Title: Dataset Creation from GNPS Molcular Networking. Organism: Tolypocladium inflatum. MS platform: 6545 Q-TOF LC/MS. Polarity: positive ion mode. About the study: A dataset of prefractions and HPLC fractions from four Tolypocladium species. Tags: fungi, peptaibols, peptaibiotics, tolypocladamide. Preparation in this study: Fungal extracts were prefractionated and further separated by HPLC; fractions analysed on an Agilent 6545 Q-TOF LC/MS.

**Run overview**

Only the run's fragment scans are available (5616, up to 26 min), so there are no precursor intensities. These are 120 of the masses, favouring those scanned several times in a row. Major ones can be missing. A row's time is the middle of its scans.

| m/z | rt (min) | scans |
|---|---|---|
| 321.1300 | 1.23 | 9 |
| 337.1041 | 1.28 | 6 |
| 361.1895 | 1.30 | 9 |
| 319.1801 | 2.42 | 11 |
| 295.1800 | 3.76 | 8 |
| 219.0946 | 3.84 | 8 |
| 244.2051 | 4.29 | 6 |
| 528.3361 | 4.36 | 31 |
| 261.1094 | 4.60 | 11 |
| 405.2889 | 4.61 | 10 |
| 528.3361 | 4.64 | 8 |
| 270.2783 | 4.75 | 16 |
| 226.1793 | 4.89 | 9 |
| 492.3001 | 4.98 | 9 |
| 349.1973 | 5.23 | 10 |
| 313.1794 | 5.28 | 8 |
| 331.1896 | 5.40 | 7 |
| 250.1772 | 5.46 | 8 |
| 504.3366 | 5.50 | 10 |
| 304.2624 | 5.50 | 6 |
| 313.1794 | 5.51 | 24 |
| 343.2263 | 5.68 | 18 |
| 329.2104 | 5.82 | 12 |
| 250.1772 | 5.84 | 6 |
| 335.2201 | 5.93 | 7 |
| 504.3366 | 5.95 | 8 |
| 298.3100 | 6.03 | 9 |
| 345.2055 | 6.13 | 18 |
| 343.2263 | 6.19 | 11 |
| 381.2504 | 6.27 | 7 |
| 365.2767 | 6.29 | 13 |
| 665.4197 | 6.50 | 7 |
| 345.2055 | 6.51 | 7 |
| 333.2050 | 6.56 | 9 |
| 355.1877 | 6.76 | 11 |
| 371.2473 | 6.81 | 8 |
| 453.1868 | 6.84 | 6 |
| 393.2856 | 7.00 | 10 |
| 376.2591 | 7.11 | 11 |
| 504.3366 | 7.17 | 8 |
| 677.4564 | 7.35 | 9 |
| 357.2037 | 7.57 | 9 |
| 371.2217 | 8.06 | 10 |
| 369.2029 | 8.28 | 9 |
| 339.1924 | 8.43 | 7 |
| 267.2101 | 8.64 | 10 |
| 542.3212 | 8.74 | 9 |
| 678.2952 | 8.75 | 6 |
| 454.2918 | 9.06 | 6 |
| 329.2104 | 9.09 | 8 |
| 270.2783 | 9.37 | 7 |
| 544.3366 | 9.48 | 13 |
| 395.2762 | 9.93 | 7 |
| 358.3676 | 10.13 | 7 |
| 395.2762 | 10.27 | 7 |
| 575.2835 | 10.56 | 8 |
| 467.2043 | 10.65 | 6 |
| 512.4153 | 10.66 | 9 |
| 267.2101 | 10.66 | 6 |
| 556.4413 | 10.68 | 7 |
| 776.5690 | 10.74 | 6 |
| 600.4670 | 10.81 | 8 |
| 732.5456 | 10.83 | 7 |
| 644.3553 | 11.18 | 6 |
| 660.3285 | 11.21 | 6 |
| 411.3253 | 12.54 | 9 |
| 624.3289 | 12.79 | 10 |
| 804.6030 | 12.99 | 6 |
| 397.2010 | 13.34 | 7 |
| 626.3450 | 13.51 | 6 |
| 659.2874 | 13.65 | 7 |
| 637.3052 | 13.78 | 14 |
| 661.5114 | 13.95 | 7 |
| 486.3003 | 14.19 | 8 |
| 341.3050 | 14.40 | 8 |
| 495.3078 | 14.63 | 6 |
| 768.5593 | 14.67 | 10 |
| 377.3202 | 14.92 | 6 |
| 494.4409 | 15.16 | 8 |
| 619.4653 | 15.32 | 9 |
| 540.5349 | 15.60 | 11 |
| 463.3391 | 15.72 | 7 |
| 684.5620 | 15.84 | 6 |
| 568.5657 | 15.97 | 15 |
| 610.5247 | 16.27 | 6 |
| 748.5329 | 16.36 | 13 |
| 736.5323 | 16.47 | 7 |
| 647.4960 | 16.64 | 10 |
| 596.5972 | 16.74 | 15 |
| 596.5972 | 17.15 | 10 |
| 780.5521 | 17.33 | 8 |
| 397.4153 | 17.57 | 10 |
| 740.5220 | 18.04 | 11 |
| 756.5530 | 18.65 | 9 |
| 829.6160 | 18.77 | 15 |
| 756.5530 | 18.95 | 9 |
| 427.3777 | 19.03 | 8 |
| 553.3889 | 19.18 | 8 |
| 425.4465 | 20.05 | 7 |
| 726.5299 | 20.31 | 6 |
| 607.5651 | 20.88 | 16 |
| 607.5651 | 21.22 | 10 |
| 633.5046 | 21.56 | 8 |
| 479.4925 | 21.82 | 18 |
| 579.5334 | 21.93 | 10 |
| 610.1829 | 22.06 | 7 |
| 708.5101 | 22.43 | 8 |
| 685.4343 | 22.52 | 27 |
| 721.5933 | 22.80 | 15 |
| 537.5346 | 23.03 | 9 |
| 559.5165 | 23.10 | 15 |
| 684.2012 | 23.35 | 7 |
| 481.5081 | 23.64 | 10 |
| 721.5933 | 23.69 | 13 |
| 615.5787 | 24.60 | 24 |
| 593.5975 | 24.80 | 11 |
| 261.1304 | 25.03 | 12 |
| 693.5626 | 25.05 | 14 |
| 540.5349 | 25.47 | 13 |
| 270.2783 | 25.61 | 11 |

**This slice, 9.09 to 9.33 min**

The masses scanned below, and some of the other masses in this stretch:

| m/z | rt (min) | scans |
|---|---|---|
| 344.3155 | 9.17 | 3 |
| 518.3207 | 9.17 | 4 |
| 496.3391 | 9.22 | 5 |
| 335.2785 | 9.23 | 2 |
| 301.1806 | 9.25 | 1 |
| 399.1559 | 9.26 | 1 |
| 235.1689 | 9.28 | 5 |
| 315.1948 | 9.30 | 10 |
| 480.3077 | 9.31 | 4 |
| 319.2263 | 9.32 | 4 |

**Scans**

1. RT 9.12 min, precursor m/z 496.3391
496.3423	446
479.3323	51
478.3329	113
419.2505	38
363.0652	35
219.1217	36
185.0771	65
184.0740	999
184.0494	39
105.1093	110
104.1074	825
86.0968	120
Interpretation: LPC 16:0, C24H50NO7P, [M+H]+; lysophosphatidylcholine by its class-specific fragments.
Peaks:
  496.3423 precursor
  184.0740 C5H15NO4P+
  104.1074 C5H14NO+
  86.0968 C5H12N+

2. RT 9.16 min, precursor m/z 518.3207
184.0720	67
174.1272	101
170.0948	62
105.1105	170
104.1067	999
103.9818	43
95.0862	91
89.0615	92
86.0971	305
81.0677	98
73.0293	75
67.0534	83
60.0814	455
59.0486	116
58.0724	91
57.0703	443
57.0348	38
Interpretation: Comes out with scan 1, and together they fit one molecule, C24H50NO7P, as [M+H]+ there and [M+Na]+ here. Probably LPC 16:0, C24H50NO7P, as [M+Na]+. (p = 0.85).
Peaks:
  174.1272 C12H16N+
  104.1067 C5H14NO+
  95.0862 C7H11+
  86.0971 C5H12N+
  67.0534 C5H7+
  60.0814 C3H10N+
  59.0486 C3H7O+
  57.0703 C4H9+

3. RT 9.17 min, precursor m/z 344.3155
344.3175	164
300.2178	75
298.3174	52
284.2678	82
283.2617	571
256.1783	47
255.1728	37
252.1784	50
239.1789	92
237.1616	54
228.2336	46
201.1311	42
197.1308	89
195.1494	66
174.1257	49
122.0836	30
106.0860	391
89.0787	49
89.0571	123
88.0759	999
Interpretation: Best ion formula, uncertain: C20H42NO3+. A better scan would help confirm this. (p = 0.82)

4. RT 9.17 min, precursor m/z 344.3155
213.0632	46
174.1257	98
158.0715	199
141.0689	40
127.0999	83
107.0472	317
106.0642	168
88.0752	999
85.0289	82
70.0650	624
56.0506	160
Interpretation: Ion formula C20H42NO3+; adduct and structure open. (p = 0.95).
Peaks:
  106.0642 C7H8N+
  88.0752 C4H10NO+
  85.0289 C4H5O2+
  70.0650 C4H8N+
Ranked candidates for C20H41NO3 [M+H]+:
  N,N-bis(2-hydroxyethyl)hexadecanamide, CCCCCCCCCCCCCCCC(=O)N(CCO)CCO 11%
  2-[hexadecyl(2-hydroxyethyl)amino]acetic acid, CCCCCCCCCCCCCCCCN(CCO)CC(=O)O 5%
  something else 84%

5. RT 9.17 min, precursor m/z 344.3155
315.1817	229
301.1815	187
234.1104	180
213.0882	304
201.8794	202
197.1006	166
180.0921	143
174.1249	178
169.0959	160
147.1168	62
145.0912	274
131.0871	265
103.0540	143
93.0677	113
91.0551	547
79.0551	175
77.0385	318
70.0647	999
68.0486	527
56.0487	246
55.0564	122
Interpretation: Best ion formula, uncertain: C20H42NO3+.

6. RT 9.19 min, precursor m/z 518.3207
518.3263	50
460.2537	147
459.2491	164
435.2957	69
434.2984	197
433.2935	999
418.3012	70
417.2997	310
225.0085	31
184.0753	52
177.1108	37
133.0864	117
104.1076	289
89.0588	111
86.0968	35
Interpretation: Elutes with scan 1, and together they fit one molecule, C24H50NO7P, as [M+H]+ there and [M+Na]+ here. A weak lead: LPC 16:0, C24H50NO7P, [M+Na]+. (p = 0.57).
Peaks:
  518.3263 precursor
  184.0753 C12H10NO+
  104.1076 C5H14NO+

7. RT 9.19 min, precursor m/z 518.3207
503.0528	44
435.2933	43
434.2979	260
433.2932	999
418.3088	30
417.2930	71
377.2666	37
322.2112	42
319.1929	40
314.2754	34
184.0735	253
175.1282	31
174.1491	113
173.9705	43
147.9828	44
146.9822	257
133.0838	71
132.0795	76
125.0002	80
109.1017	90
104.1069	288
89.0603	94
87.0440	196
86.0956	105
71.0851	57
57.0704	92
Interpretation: Comes out with scan 1, and the two masses fit one molecule, C24H50NO7P, as [M+H]+ there and [M+Na]+ here. So this ion is probably C24H50NNaO7P+.

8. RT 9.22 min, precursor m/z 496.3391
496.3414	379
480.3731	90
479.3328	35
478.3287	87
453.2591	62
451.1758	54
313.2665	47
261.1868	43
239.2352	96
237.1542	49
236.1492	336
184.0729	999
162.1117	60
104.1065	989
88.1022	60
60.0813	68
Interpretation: LPC 16:0, C24H50NO7P, [M+H]+; lysophosphatidylcholine by its class-specific fragments. The spectrum gives chain length, not branching or attachment site.
Peaks:
  496.3414 precursor
  478.3287 C24H49NO6P+ (loss of H2O)
  184.0729 C5H15NO4P+
  162.1117 C7H16NO3+
  104.1065 C5H14NO+
  60.0813 C3H10N+

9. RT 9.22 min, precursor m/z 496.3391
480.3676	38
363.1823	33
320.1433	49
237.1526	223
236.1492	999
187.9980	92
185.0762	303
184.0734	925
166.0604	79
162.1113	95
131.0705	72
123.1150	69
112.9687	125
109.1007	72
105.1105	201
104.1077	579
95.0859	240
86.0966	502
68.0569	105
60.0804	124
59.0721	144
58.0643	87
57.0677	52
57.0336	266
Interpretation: Fragments are those of a lysophosphatidylcholine. Mass fits LPC 16:0, C24H50NO7P, as [M+H]+. Branching and the place of the chain on the backbone are not determined.
Peaks:
  184.0734 C5H15NO4P+
  162.1113 C7H16NO3+
  131.0705 C6H11O3+
  109.1007 C8H13+
  104.1077 C5H14NO+
  95.0859 C7H11+
  86.0966 C5H12N+
  60.0804 C3H10N+
  58.0643 C3H8N+
  57.0336 C3H5O+

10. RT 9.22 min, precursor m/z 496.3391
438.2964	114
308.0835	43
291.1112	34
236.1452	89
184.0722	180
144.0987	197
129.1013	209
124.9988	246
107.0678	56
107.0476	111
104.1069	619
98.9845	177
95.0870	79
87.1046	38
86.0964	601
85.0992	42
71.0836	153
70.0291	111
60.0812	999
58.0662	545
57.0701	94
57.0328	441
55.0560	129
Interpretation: Ion formula C24H51NO7P+; adduct and structure open. (p = 1.00).
Peaks:
  438.2964 C21H45NO6P+ (loss of C3H6O)
  184.0722 C5H15NO4P+
  124.9988 C2H6O4P+
  104.1069 C5H14NO+
  98.9845 H4O4P+
  86.0964 C5H12N+
  70.0291 C3H4NO+
  60.0812 C3H10N+
  57.0701 C4H9+
  57.0328 C3H5O+

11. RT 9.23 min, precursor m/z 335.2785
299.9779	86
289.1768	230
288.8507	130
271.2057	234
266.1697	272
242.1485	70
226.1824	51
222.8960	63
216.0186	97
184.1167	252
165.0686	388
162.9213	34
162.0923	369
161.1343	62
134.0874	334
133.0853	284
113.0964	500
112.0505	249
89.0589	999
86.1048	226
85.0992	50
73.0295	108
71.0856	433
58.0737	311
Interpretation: Best ion formula, uncertain: C18H39O5+.

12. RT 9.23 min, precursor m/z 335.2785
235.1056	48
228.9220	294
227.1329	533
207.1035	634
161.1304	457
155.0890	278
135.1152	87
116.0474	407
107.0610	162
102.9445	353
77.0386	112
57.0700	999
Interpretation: Ion formula C18H39O5+; adduct and structure open. A better scan would help confirm this. Much of the strong signal is not assigned to this ion.

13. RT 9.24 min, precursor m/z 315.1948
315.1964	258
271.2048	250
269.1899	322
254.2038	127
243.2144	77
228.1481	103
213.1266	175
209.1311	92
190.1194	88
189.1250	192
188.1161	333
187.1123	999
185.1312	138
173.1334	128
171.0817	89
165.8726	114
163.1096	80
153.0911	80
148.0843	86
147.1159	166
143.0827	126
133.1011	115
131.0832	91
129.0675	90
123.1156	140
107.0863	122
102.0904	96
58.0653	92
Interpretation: [M+H]+ of C20H26O3; a weak lead is CC(C)c1ccc2c(c1)C(=O)CC1C(C)(C(=O)O)CCCC21C or something close to it. (p = 0.57).
Peaks:
  315.1964 precursor
  271.2048 C19H27O+ (loss of CO2)
  269.1899 C19H25O+ (loss of CH2O2)
  213.1266 C15H17O+
  187.1123 C13H15O+
  153.0911 C9H13O2+
  147.1159 C11H15+
  133.1011 C10H13+
  107.0863 C8H11+
Ranked candidates for C20H26O3 [M+H]+:
  CC(C)c1ccc2c(c1)C(=O)CC1C(C)(C(=O)O)CCCC21C 27%
  something else 73%

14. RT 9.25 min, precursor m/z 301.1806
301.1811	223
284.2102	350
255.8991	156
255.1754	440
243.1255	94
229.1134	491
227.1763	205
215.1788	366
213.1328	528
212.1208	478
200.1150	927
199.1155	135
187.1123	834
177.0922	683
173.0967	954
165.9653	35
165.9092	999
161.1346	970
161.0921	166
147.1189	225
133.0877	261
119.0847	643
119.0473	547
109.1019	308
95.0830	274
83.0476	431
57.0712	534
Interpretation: Mass differences fit CH2O2 to 255.1754. No confident formula. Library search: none.

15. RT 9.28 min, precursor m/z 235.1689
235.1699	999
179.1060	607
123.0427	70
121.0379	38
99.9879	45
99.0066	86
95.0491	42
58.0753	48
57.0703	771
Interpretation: [M+H]+ of C15H22O2, probably 3,5-Ditert-butyl-4-hydroxybenzaldehyde, CC(C)(C)c1cc(C=O)cc(C(C)(C)C)c1O. (p = 0.87).
Peaks:
  235.1699 precursor
  179.1060 C11H15O2+ (piece *c1cc(C=O)cc(C(C)(C)C)c1O)
  95.0491 C6H7O+
  57.0703 C4H9+ (piece *C(C)(C)C)
Ranked candidates for C15H22O2 [M+H]+:
  3,5-Ditert-butyl-4-hydroxybenzaldehyde, CC(C)(C)c1cc(C=O)cc(C(C)(C)C)c1O 87%
  3,5-Di-tert-butylsalicylaldehyde, CC(C)(C)c1cc(C=O)c(O)c(C(C)(C)C)c1 6%
  something else 7%

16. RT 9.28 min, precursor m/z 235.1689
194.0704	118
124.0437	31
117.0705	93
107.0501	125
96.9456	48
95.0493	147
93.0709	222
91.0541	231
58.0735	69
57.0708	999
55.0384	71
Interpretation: Tentatively 3,5-Ditert-butyl-4-hydroxybenzaldehyde, CC(C)(C)c1cc(C=O)cc(C(C)(C)C)c1O (C15H22O2, [M+H]+). (p = 0.56).
Peaks:
  117.0705 C9H9+
  95.0493 C6H7O+
  91.0541 C7H7+
  57.0708 C4H9+
Ranked candidates for C15H22O2 [M+H]+:
  3,5-Ditert-butyl-4-hydroxybenzaldehyde, CC(C)(C)c1cc(C=O)cc(C(C)(C)C)c1O 56%
  3,5-Di-tert-butylsalicylaldehyde, CC(C)(C)c1cc(C=O)c(O)c(C(C)(C)C)c1 13%
  something else 31%

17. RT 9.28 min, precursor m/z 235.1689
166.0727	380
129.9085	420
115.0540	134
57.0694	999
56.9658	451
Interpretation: Likely formula C15H22O2 ([M+H]+, ion C15H23O2+). Much of the strong signal is not assigned to this ion.

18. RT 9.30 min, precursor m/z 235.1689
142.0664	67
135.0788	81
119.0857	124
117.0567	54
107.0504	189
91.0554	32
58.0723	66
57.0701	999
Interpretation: Likely formula C15H22O2 ([M+H]+, ion C15H23O2+). (p = 0.83).
Peaks:
  119.0857 C9H11+
  57.0701 C4H9+
Ranked candidates for C15H22O2 [M+H]+:
  3,5-Ditert-butyl-4-hydroxybenzaldehyde, CC(C)(C)c1cc(C=O)cc(C(C)(C)C)c1O 30%
  3,5-Di-tert-butylsalicylaldehyde, CC(C)(C)c1cc(C=O)c(O)c(C(C)(C)C)c1 9%
  something else 61%

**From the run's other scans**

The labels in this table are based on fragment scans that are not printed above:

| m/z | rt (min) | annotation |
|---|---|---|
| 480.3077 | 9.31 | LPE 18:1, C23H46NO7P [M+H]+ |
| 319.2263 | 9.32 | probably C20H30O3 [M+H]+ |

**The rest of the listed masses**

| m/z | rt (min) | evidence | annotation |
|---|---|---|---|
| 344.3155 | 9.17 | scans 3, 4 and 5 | tentatively C20H42NO3+ |
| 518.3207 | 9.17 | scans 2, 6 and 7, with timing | probably [M+Na]+ of the molecule that gives 496.3391 (LPC 16:0) |
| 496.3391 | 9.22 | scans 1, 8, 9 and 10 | LPC 16:0, C24H50NO7P [M+H]+ |
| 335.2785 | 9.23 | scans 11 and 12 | tentatively C18H39O5+ |
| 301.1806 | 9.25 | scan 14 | unknown |
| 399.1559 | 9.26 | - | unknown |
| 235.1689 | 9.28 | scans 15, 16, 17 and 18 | likely 3,5-Ditert-butyl-4-hydroxybenzaldehyde, C15H22O2 [M+H]+, usually a lab contaminant |
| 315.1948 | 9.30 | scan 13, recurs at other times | tentatively CC(C)c1ccc2c(c1)C(=O)CC1C(C)(C(=O)O)CCCC21C or an isomer, C20H26O3 [M+H]+ (perhaps background, or a peak's tail) |

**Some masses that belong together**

- At 9.22 min, 2 masses probably come from one molecule, LPC 16:0 (C24H50NO7P): 496.3391 [M+H]+ and 518.3207 [M+Na]+.